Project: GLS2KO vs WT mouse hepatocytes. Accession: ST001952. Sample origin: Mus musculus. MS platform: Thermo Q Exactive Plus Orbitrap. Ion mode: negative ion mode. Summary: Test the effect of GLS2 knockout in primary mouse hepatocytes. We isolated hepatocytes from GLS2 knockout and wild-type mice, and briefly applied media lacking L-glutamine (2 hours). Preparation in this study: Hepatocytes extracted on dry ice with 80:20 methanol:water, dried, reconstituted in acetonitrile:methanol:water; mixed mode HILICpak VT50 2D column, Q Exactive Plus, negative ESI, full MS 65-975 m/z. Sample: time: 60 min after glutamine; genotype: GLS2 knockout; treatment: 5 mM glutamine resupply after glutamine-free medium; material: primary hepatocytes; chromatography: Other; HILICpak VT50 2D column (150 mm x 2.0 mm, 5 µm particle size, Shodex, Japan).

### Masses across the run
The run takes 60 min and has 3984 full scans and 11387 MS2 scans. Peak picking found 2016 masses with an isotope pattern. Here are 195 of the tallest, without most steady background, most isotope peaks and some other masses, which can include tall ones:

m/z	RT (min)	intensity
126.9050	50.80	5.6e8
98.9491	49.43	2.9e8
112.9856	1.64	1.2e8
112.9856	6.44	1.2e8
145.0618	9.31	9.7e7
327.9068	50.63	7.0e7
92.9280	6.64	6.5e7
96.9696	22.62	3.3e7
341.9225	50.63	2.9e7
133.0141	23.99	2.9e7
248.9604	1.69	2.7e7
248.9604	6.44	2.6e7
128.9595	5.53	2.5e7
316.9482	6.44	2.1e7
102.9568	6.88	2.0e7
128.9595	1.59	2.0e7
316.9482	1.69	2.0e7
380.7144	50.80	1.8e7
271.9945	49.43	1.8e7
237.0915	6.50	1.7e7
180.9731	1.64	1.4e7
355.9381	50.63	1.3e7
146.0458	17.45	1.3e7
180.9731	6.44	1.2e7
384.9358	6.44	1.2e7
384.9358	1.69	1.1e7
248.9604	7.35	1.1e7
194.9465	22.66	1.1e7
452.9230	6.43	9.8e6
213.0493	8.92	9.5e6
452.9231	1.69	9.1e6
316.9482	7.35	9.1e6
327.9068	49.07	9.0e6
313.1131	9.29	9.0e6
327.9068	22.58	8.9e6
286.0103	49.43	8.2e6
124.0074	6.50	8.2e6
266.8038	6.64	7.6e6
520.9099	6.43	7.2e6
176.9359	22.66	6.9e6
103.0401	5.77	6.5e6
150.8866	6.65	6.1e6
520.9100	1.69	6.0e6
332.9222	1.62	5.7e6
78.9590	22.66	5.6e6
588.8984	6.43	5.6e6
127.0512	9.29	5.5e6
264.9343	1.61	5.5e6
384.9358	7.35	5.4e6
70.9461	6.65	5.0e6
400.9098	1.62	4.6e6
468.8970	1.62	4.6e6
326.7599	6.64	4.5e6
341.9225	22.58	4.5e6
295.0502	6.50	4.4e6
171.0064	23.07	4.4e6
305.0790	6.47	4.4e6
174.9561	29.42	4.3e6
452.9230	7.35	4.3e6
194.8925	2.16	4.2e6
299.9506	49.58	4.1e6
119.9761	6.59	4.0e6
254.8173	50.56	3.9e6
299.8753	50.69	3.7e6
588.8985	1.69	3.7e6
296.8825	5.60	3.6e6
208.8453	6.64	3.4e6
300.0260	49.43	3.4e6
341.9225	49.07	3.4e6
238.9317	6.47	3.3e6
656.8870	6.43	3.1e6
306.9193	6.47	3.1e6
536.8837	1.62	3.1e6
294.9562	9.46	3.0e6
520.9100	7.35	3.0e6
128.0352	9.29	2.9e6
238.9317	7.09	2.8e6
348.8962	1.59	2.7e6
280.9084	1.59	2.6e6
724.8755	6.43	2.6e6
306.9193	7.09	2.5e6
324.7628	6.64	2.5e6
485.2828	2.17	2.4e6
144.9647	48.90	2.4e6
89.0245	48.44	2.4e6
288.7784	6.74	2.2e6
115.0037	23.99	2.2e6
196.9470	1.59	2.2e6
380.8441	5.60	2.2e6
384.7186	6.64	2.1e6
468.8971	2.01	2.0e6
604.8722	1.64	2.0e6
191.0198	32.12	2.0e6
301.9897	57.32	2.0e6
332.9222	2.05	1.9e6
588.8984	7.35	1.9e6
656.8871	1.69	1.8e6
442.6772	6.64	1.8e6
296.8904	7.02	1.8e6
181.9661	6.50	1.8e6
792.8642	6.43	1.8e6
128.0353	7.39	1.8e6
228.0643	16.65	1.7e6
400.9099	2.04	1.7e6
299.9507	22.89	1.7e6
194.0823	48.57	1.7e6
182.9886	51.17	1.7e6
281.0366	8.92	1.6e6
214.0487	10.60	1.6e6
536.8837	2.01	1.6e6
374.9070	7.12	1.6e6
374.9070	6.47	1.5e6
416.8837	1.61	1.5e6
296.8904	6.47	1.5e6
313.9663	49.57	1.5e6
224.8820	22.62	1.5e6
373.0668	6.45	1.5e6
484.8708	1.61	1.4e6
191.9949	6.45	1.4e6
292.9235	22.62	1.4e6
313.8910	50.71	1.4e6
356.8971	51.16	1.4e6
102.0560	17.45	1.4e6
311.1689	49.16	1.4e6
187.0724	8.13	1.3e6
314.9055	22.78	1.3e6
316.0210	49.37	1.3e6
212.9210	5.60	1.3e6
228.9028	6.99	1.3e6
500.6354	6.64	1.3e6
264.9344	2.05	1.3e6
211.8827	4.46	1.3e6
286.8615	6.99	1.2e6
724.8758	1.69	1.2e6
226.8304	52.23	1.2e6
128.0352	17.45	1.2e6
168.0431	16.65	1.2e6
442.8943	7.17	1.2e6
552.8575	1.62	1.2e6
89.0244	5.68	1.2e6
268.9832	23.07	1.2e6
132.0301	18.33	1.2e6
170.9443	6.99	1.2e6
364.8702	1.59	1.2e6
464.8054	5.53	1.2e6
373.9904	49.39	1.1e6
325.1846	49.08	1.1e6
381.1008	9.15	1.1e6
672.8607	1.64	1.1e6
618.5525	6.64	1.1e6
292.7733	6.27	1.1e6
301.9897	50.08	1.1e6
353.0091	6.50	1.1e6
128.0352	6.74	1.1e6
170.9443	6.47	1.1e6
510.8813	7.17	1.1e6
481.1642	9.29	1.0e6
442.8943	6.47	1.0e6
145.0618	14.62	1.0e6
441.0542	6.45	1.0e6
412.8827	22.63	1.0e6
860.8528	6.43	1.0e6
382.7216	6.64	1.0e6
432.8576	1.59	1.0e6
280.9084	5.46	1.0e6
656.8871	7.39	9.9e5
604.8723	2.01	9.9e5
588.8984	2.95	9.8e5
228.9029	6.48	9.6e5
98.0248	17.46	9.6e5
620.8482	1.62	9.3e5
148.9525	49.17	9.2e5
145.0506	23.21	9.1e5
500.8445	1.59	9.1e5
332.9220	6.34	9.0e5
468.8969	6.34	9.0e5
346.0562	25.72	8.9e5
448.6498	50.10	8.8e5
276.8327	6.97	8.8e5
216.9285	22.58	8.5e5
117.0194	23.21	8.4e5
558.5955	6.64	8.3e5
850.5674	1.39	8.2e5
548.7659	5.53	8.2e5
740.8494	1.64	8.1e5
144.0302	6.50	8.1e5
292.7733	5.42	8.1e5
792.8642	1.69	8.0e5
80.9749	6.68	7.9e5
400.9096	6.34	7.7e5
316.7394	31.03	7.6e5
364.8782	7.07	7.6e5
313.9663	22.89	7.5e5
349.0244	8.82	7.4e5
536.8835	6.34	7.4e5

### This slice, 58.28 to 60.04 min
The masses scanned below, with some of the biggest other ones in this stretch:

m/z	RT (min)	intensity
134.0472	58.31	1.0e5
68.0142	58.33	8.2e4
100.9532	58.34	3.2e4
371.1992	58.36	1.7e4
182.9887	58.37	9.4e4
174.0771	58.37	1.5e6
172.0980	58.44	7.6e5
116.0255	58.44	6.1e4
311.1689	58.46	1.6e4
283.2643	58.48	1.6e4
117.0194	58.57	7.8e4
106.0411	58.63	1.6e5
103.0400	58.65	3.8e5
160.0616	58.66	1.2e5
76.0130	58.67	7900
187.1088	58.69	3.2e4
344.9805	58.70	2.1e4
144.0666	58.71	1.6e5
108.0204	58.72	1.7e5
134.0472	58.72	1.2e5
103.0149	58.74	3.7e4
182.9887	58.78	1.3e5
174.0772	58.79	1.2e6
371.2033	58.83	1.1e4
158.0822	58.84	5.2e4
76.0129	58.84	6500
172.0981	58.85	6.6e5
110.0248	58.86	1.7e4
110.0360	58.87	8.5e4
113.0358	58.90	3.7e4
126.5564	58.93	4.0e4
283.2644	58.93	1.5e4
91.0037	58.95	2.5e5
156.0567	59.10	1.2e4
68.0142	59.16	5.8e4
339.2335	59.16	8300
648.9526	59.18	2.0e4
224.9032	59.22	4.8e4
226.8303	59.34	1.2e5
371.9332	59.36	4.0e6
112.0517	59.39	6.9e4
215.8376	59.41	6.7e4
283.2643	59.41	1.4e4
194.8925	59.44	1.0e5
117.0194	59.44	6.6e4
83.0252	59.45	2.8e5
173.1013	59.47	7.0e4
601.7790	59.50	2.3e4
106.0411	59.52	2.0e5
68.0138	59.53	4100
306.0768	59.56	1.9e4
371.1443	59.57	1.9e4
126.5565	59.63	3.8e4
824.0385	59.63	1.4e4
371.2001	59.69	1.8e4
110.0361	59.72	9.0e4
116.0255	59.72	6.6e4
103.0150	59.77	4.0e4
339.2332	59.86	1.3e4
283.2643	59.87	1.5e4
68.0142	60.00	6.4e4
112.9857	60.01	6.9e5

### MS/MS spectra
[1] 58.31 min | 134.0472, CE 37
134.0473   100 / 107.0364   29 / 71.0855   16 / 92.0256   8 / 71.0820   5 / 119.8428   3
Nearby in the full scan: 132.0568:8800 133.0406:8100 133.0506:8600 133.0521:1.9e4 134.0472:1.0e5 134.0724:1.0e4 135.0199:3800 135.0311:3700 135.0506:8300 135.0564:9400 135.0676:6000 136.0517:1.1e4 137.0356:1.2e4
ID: Composition C5H4N5-; not identified further.
Annotated peaks:
- m/z 134.0473 precursor
- m/z 107.0364 C4H3N4- (HCN lost)
- m/z 92.0256 C4H2N3- (CH2N2 lost)

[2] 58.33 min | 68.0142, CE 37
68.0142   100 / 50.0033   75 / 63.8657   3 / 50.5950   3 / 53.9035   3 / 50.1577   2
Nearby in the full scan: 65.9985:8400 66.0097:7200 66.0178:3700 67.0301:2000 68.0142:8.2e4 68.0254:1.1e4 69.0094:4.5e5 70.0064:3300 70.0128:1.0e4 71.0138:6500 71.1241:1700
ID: Ion formula probably C3H2NO-. This ion alone may not settle the call.
Annotated peaks:
- m/z 68.0142 precursor
- m/z 50.0033 C3N- (H2O lost)

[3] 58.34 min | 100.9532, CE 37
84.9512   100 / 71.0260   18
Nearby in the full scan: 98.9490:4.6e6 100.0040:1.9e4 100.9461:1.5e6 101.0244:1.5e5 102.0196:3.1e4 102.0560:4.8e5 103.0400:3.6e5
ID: Likely inorganic or metal-containing ion. The spectrum may be mixed.

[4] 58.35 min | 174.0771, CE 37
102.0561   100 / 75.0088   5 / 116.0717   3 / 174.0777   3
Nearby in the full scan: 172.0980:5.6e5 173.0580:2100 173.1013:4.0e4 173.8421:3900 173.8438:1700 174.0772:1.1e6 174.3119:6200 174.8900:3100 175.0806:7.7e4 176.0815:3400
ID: Likely formula C7H13NO4 ([M-H]-, ion C7H12NO4-).
Annotated peaks:
- m/z 174.0777 precursor
- m/z 102.0561 C4H8NO2- (C3H4O2 lost)
- m/z 75.0088 C2H3O3- (C5H9NO lost)

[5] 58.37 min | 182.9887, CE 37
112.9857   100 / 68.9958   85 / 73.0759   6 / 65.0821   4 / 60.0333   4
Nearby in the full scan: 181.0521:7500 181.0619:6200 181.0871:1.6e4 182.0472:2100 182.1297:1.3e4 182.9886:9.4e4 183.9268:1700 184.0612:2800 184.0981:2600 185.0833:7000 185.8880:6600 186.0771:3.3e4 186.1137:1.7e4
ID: Composition C3HF6O2-; not identified further.
Annotated peaks:
- m/z 112.9857 C2F3O2- (CHF3 lost)
- m/z 68.9958 CF3-

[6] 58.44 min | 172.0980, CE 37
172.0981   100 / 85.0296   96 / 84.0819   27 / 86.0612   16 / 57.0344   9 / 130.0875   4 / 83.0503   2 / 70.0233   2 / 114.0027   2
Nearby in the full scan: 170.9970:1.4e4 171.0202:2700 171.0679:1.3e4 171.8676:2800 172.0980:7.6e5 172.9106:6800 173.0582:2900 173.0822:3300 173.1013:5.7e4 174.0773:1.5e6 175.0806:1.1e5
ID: Likely formula C8H15NO3 ([M-H]-, ion C8H14NO3-).
Annotated peaks:
- m/z 172.0981 precursor
- m/z 86.0612 C4H8NO- (C4H6O2 lost)
- m/z 85.0296 C4H5O2- (C4H9NO lost)
- m/z 84.0819 C5H10N- (C3H4O3 lost)
- m/z 57.0344 C3H5O-
Structure candidates for C8H15NO3 [M-H]-, most likely first:
- CC(C)(C(=O)O)N1CCOCC1, p=0.33
- not listed, p=0.67

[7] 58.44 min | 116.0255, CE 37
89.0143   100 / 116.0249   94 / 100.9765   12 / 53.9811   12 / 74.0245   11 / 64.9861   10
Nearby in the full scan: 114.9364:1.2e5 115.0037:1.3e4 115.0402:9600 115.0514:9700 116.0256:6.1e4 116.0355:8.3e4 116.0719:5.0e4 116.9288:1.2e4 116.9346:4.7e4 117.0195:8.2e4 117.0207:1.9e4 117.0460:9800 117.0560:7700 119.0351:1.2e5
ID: Likely formula C6H3N3 ([M-H]-, ion C6H2N3-). The spectrum may be mixed.

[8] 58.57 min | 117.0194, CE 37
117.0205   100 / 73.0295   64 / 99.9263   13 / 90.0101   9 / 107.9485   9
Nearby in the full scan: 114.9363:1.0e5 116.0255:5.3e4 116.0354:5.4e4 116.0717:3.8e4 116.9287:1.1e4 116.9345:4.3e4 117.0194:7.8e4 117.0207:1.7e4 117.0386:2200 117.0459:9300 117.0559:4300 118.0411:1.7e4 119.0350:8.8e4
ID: Likely formula C4H6O4 ([M-H]-, ion C4H5O4-).
Annotated peaks:
- m/z 117.0205 precursor
- m/z 73.0295 C3H5O2- (CO2 lost)
Structure candidates for C4H6O4 [M-H]-, most likely first:
- Methylmalonic acid, CC(C(=O)O)C(=O)O, p=0.39
- Succinic acid, O=C(O)CCC(=O)O, p=0.10
- CC(O)C(=O)C(=O)O, p=0.03
- not listed, p=0.48

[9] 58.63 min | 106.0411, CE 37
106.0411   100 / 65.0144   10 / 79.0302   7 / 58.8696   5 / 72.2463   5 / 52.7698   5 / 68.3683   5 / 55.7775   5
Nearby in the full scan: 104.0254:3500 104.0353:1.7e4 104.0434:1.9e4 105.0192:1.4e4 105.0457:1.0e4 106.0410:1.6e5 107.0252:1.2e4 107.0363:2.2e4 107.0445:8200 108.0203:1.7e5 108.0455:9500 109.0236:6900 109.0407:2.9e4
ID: Composition C5H4N3-; not identified further.

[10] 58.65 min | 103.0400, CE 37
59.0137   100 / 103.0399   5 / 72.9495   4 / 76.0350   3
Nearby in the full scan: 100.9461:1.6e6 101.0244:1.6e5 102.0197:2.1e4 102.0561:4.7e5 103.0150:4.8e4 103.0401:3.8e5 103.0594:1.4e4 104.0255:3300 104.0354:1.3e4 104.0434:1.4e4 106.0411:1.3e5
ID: Composition C4H7O3-; not identified further.
Annotated peaks:
- m/z 103.0399 precursor
- m/z 59.0137 C2H3O2- (C2H4O lost)

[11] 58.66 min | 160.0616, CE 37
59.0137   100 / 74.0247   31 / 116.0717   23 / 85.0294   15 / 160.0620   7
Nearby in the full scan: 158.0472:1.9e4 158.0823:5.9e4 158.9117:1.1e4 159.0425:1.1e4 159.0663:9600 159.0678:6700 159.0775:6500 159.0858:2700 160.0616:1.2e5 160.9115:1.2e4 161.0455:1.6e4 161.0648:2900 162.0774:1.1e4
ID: Composition C6H10NO4-; not identified further.
Annotated peaks:
- m/z 160.0620 precursor
- m/z 116.0717 C5H10NO2- (CO2 lost)
- m/z 85.0294 C4H5O2- (C2H5NO2 lost)
- m/z 74.0247 C2H4NO2- (C4H6O2 lost)
- m/z 59.0137 C2H3O2-

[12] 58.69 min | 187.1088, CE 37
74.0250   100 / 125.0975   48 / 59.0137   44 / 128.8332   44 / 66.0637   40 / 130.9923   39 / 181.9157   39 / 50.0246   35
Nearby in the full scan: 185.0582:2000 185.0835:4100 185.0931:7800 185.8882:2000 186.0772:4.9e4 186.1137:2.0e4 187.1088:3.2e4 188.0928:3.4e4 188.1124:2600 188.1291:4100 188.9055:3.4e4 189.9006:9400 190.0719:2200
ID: Likely formula C8H16N2O3 ([M-H]-, ion C8H15N2O3-).

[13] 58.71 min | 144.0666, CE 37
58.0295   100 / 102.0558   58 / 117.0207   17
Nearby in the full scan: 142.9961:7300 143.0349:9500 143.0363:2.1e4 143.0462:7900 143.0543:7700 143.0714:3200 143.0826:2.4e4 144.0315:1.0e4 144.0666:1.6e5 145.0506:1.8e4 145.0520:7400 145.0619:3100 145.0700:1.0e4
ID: Likely formula C6H11NO3 ([M-H]-, ion C6H10NO3-).
Annotated peaks:
- m/z 102.0558 C4H8NO2- (C2H2O lost)
- m/z 58.0295 C2H4NO- (C4H6O2 lost)
Structure candidates for C6H11NO3 [M-H]-, most likely first:
- 4-acetamidobutanoate, CC(=O)NCCCC(=O)O, p=0.31
- 3-acetamidobutanoic acid, CC(=O)NC(C)CC(=O)O, p=0.12
- 2-acetamidobutanoic acid, CCC(NC(C)=O)C(=O)O, p=0.06
- not listed, p=0.51

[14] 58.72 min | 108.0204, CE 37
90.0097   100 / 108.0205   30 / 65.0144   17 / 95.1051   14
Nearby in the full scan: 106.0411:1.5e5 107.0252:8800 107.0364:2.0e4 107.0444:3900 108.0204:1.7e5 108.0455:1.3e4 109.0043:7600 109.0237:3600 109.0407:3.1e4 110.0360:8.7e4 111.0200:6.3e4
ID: Likely formula C4H3N3O ([M-H]-, ion C4H2N3O-).
Annotated peaks:
- m/z 108.0205 precursor
- m/z 90.0097 C4N3- (H2O lost)
- m/z 65.0144 C3HN2- (HNCO lost)
Structure candidates for C4H3N3O [M-H]-, most likely first:
- 4-aminopyrimidin-2-one, NC1=NC(=O)N=C=C1, p=0.08
- 2-isocyanato-1H-imidazole, O=C=Nc1ncc[nH]1, p=0.05
- 4-isocyanato-1H-pyrazole, O=C=Nc1cn[nH]c1, p=0.04
- not listed, p=0.83

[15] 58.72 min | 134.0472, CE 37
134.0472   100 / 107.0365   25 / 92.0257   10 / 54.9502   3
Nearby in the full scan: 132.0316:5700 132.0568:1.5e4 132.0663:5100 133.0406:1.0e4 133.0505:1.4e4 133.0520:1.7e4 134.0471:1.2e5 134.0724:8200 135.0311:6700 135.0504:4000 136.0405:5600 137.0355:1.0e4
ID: Composition C5H4N5-; not identified further.
Annotated peaks:
- m/z 134.0472 precursor
- m/z 107.0365 C4H3N4- (HCN lost)
- m/z 92.0257 C4H2N3- (CH2N2 lost)

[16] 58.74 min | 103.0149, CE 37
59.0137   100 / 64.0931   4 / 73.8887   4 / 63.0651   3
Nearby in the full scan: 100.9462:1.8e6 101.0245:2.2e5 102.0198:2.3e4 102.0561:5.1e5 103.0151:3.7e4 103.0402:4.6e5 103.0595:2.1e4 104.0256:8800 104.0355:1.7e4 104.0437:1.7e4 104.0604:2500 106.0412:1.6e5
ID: Likely formula C2H4N2O3 ([M-H]-, ion C2H3N2O3-). The spectrum may be mixed.

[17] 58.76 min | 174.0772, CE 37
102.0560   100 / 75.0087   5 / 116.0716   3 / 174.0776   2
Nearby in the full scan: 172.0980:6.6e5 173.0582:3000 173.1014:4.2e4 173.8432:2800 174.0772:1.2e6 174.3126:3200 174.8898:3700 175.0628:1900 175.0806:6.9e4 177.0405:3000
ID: Likely formula C7H13NO4 ([M-H]-, ion C7H12NO4-).
Annotated peaks:
- m/z 174.0776 precursor
- m/z 102.0560 C4H8NO2- (C3H4O2 lost)
- m/z 75.0087 C2H3O3- (C5H9NO lost)

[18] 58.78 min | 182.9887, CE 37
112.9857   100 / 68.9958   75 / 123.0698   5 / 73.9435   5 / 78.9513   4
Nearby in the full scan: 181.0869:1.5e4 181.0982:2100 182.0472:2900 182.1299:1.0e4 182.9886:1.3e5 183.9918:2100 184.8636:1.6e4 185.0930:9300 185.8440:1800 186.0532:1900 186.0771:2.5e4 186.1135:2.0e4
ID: Composition C3HF6O2-; not identified further.
Annotated peaks:
- m/z 112.9857 C2F3O2- (CHF3 lost)
- m/z 68.9958 CF3-

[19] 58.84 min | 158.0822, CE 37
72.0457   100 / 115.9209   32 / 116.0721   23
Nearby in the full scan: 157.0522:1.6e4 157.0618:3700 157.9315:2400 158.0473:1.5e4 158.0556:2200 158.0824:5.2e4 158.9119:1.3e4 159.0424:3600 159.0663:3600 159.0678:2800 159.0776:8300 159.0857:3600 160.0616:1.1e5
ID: Likely formula C7H13NO3 ([M-H]-, ion C7H12NO3-).
Annotated peaks:
- m/z 116.0721 C5H10NO2- (C2H2O lost)
- m/z 72.0457 C3H6NO- (C4H6O2 lost)
Structure candidates for C7H13NO3 [M-H]-, most likely first:
- 3-[acetyl(methyl)amino]butanoic acid, CC(=O)N(C)C(C)CC(=O)O, p=0.06
- 3-[acetyl(methyl)amino]-2-methylpropanoic acid, CC(=O)N(C)CC(C)C(=O)O, p=0.05
- 4-[acetyl(methyl)amino]butanoic acid, CC(=O)N(C)CCCC(=O)O, p=0.03
- not listed, p=0.86

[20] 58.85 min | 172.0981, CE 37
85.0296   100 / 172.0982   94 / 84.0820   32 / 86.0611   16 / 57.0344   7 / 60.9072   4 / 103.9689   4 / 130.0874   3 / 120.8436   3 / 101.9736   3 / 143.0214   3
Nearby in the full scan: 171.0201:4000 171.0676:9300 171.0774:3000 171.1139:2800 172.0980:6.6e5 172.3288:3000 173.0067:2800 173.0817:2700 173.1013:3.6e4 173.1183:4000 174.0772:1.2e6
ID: Likely formula C8H15NO3 ([M-H]-, ion C8H14NO3-).
Annotated peaks:
- m/z 172.0982 precursor
- m/z 86.0611 C4H8NO- (C4H6O2 lost)
- m/z 85.0296 C4H5O2- (C4H9NO lost)
- m/z 84.0820 C5H10N- (C3H4O3 lost)
- m/z 57.0344 C3H5O-
Structure candidates for C8H15NO3 [M-H]-, most likely first:
- CC(C)(C(=O)O)N1CCOCC1, p=0.33
- not listed, p=0.67

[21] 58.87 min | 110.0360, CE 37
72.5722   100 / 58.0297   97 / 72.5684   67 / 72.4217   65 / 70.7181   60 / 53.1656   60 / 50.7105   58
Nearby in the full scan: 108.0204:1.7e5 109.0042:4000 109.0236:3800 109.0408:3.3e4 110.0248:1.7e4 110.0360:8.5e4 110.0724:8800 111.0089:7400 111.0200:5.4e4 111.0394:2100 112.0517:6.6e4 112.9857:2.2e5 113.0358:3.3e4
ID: Composition C4H4N3O-; not identified further. This ion alone may not settle the call. Some main peaks are unassigned, so the spectrum may be mixed.

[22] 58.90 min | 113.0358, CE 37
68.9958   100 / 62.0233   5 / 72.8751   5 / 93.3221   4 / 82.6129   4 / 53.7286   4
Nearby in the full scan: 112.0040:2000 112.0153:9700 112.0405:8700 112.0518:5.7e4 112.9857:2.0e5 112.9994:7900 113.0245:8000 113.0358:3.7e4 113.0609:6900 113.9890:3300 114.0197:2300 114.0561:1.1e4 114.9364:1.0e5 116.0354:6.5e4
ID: Likely formula C4H6N2O2 ([M-H]-, ion C4H5N2O2-). Some main peaks are unassigned, so the spectrum may be mixed. The spectrum may be mixed.

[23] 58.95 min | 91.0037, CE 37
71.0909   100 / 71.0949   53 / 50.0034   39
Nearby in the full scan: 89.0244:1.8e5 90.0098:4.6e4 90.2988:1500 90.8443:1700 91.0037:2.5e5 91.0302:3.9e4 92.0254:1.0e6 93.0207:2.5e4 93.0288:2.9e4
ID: Ion formula probably C2H3O4-.

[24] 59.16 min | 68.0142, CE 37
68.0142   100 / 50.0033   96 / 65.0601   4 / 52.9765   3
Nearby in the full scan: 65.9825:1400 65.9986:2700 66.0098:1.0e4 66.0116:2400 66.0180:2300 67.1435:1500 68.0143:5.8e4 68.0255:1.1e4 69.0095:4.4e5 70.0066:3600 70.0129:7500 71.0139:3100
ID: Likely formula C3H3NO ([M-H]-, ion C3H2NO-).
Annotated peaks:
- m/z 68.0142 precursor
- m/z 50.0033 C3N- (H2O lost)

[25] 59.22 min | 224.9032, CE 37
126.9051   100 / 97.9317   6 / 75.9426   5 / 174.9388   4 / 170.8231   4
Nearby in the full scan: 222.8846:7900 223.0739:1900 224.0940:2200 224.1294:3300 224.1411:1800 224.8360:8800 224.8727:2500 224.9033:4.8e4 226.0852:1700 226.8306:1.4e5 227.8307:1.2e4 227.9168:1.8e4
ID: Likely inorganic or metal-containing ion.

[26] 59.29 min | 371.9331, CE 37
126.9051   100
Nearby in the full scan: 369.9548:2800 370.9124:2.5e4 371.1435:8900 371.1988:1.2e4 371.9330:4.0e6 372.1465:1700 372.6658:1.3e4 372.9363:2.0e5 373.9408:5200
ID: Likely inorganic or metal-containing ion.

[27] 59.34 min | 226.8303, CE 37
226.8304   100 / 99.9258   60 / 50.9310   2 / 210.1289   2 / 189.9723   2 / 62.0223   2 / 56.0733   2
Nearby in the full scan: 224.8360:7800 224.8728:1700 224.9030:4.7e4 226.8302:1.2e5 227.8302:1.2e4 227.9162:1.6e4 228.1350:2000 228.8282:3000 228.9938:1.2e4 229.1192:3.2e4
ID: Likely inorganic or metal-containing ion.

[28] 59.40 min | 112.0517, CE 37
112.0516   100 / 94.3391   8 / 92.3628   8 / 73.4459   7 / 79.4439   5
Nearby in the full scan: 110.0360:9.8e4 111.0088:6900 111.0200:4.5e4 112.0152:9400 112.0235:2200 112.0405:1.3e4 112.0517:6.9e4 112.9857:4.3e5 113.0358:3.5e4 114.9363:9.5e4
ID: Ion formula probably C4H6N3O-. A better scan would help confirm this.

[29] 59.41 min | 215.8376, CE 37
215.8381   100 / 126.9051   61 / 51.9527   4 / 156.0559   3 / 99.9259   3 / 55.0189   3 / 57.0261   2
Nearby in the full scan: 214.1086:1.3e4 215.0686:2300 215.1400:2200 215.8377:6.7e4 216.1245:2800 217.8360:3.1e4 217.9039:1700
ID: Likely inorganic or metal-containing ion.

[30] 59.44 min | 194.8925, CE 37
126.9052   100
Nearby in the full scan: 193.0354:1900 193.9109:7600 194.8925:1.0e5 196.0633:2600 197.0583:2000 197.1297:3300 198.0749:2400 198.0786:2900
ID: Likely inorganic or metal-containing ion.

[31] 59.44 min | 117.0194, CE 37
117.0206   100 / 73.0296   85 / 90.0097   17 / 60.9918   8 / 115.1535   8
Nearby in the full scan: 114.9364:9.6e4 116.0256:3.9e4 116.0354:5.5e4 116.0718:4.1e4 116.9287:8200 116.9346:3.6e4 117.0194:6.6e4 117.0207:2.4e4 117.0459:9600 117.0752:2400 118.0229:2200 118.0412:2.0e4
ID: Likely formula C4H6O4 ([M-H]-, ion C4H5O4-). The spectrum may be mixed.
Annotated peaks:
- m/z 117.0206 precursor
- m/z 73.0296 C3H5O2- (CO2 lost)
Structure candidates for C4H6O4 [M-H]-, most likely first:
- Succinic acid, O=C(O)CCC(=O)O, p=0.36
- 2-(2-hydroxyoxiran-2-yl)acetic acid, O=C(O)CC1(O)CO1, p=0.08
- [(E)-1-hydroxyprop-1-enyl] hydrogen carbonate, CC=C(O)OC(=O)O, p=0.05
- CC(O)C(=O)C(=O)O, p=0.04
- not listed, p=0.47

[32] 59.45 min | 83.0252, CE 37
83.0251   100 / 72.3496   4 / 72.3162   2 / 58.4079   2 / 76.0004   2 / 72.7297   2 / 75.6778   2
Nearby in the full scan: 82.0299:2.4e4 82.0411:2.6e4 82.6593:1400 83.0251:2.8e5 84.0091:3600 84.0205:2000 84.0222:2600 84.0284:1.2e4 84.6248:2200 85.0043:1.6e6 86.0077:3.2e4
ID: Ion formula probably C3H3N2O-. A better scan would help confirm this.

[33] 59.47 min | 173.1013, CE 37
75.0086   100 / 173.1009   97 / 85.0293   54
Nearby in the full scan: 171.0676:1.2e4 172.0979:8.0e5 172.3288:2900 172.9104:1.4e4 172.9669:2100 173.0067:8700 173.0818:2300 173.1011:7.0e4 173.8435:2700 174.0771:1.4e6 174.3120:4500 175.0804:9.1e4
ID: Likely formula C8H15NO3 ([M-H]-, ion C8H14NO3-). What was isolated is the M+1 isotope of that ion.

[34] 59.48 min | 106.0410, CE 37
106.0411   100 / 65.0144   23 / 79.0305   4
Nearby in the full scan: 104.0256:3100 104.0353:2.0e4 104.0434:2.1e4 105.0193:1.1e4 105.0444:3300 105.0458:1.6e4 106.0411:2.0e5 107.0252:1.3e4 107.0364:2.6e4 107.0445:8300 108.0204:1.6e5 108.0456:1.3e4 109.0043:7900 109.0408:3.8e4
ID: Composition C5H4N3-; not identified further.
Annotated peaks:
- m/z 106.0411 precursor
- m/z 79.0305 C4H3N2- (HCN lost)
- m/z 65.0144 C3HN2- (C2H3N lost)

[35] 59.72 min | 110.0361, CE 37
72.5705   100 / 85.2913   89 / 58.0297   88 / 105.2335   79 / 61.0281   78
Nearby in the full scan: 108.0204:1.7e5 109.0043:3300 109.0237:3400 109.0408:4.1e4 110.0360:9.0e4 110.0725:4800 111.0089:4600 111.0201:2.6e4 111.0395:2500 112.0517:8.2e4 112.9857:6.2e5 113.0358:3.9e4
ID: Composition C4H4N3O-; not identified further. This ion alone may not settle the call. Some main peaks are unassigned, so the spectrum may be mixed.

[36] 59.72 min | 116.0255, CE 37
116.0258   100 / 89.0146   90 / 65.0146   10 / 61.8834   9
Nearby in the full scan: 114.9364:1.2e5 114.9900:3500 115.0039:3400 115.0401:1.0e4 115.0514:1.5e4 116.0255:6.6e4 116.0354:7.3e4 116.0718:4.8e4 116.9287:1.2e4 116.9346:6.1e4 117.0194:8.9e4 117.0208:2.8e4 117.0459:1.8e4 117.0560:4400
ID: Likely formula C6H3N3 ([M-H]-, ion C6H2N3-). The spectrum may be mixed.
Structure candidates for C6H3N3 [M-H]-, most likely first:
- prop-1-ene-1,1,3-tricarbonitrile, N#CCC=C(C#N)C#N, p=0.06
- 1H-pyrrole-3,4-dicarbonitrile, N#Cc1c[nH]cc1C#N, p=0.03
- 1H-pyrrole-2,3-dicarbonitrile, N#Cc1cc[nH]c1C#N, p=0.03
- not listed, p=0.88

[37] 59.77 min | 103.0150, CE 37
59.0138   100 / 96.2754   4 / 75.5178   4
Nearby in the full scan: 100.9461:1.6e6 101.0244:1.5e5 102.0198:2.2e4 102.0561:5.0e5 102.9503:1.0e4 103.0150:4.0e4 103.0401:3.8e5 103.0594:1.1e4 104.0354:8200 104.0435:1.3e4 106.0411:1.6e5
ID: Ion formula probably C2H3N2O3-. This ion alone may not settle the call. The spectrum may be mixed.

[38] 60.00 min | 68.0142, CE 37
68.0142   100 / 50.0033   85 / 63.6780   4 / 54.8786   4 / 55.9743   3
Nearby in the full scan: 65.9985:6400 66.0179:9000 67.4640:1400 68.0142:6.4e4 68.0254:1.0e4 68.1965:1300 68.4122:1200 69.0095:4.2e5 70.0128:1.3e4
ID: Likely formula C3H3NO ([M-H]-, ion C3H2NO-).
Annotated peaks:
- m/z 68.0142 precursor
- m/z 50.0033 C3N- (H2O lost)

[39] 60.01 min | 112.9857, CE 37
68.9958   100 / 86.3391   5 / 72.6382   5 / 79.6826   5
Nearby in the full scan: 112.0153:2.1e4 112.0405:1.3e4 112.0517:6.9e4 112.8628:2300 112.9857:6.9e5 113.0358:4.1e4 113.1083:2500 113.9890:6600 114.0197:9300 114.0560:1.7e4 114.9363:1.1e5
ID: Likely formula C2HF3O2 ([M-H]-, ion C2F3O2-). A better scan would help confirm this.
Annotated peaks:
- m/z 68.9958 CF3- (CO2 lost)
Structure candidates for C2HF3O2 [M-H]-, most likely first:
- Trifluoroacetic acid, O=C(O)C(F)(F)F, p=0.43
- 2,2-difluoro-2-hydroxyacetyl fluoride, O=C(F)C(O)(F)F, p=0.09
- 3,3,4-trifluorodioxetane, FC1OOC1(F)F, p=0.03
- not listed, p=0.45

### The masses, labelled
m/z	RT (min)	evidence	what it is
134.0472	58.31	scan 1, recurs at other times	C5H4N5- (perhaps background, or a peak's tail)
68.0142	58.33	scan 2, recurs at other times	tentatively C3H2NO- (perhaps background, or a peak's tail)
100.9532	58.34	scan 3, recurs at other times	probably an inorganic or metal-containing ion (perhaps background, or a peak's tail)
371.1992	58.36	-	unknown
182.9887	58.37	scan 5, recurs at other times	C3HF6O2- (perhaps background, or a peak's tail)
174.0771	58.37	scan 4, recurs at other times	probably C7H13NO4 [M-H]- (perhaps background, or a peak's tail)
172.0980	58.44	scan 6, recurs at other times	probably C8H15NO3 [M-H]- (perhaps background, or a peak's tail)
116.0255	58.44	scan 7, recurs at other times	probably C6H3N3 [M-H]- (the spectrum may be mixed) (perhaps background, or a peak's tail)
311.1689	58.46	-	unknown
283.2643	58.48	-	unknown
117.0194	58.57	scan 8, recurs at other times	probably C4H6O4 [M-H]- (perhaps background, or a peak's tail)
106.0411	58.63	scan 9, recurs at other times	probably C5H4N3- (perhaps background, or a peak's tail)
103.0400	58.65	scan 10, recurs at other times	C4H7O3- (perhaps background, or a peak's tail)
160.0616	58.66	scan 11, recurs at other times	C6H10NO4- (perhaps background, or a peak's tail)
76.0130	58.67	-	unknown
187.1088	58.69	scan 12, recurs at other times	probably C8H16N2O3 [M-H]- (perhaps background, or a peak's tail)
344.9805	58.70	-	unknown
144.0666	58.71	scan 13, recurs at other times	probably C6H11NO3 [M-H]- (perhaps background, or a peak's tail)
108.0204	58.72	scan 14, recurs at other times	probably C4H3N3O [M-H]- (perhaps background, or a peak's tail)
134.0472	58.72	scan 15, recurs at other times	C5H4N5- (perhaps background, or a peak's tail)
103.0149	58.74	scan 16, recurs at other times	probably C2H4N2O3 [M-H]- (the spectrum may be mixed) (perhaps background, or a peak's tail)
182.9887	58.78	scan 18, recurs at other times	C3HF6O2- (perhaps background, or a peak's tail)
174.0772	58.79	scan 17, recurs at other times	probably C7H13NO4 [M-H]- (perhaps background, or a peak's tail)
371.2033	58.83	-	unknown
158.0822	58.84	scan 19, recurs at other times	probably C7H13NO3 [M-H]- (perhaps background, or a peak's tail)
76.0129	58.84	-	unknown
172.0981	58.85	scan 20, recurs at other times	probably C8H15NO3 [M-H]- (perhaps background, or a peak's tail)
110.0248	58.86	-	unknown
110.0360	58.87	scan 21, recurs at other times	probably C4H4N3O- (the spectrum may be mixed) (perhaps background, or a peak's tail)
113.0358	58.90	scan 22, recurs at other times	probably C4H6N2O2 [M-H]- (the spectrum may be mixed) (perhaps background, or a peak's tail)
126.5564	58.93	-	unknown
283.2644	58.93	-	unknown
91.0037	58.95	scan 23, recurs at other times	tentatively C2H3O4- (perhaps background, or a peak's tail)
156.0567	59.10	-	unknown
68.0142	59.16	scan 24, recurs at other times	probably C3H3NO [M-H]- (perhaps background, or a peak's tail)
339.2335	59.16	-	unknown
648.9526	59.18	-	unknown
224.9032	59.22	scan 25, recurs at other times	probably an inorganic or metal-containing ion (perhaps background, or a peak's tail)
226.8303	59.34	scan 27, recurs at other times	probably an inorganic or metal-containing ion (perhaps background, or a peak's tail)
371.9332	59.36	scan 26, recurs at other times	probably an inorganic or metal-containing ion (perhaps background, or a peak's tail)
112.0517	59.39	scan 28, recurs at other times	tentatively C4H6N3O- (perhaps background, or a peak's tail)
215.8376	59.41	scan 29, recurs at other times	probably an inorganic or metal-containing ion (perhaps background, or a peak's tail)
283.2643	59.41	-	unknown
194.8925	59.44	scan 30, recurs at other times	probably an inorganic or metal-containing ion (perhaps background, or a peak's tail)
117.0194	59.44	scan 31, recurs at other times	probably C4H6O4 [M-H]- (the spectrum may be mixed) (perhaps background, or a peak's tail)
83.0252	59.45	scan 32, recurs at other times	tentatively C3H3N2O- (perhaps background, or a peak's tail)
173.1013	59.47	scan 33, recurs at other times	perhaps an isotope peak of C8H14NO3- (perhaps background, or a peak's tail)
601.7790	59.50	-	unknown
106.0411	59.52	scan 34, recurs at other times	C5H4N3- (perhaps background, or a peak's tail)
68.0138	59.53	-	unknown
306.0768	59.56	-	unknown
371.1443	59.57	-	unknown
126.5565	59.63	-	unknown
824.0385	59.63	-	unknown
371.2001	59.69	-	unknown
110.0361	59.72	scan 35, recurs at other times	probably C4H4N3O- (the spectrum may be mixed) (perhaps background, or a peak's tail)
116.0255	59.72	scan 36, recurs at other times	probably C6H3N3 [M-H]- (the spectrum may be mixed) (perhaps background, or a peak's tail)
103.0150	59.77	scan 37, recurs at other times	tentatively C2H3N2O3- (the spectrum may be mixed) (perhaps background, or a peak's tail)
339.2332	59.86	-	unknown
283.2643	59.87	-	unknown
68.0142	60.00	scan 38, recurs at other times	probably C3H3NO [M-H]- (perhaps background, or a peak's tail)
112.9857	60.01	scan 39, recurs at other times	probably C2HF3O2 [M-H]- (perhaps background, or a peak's tail)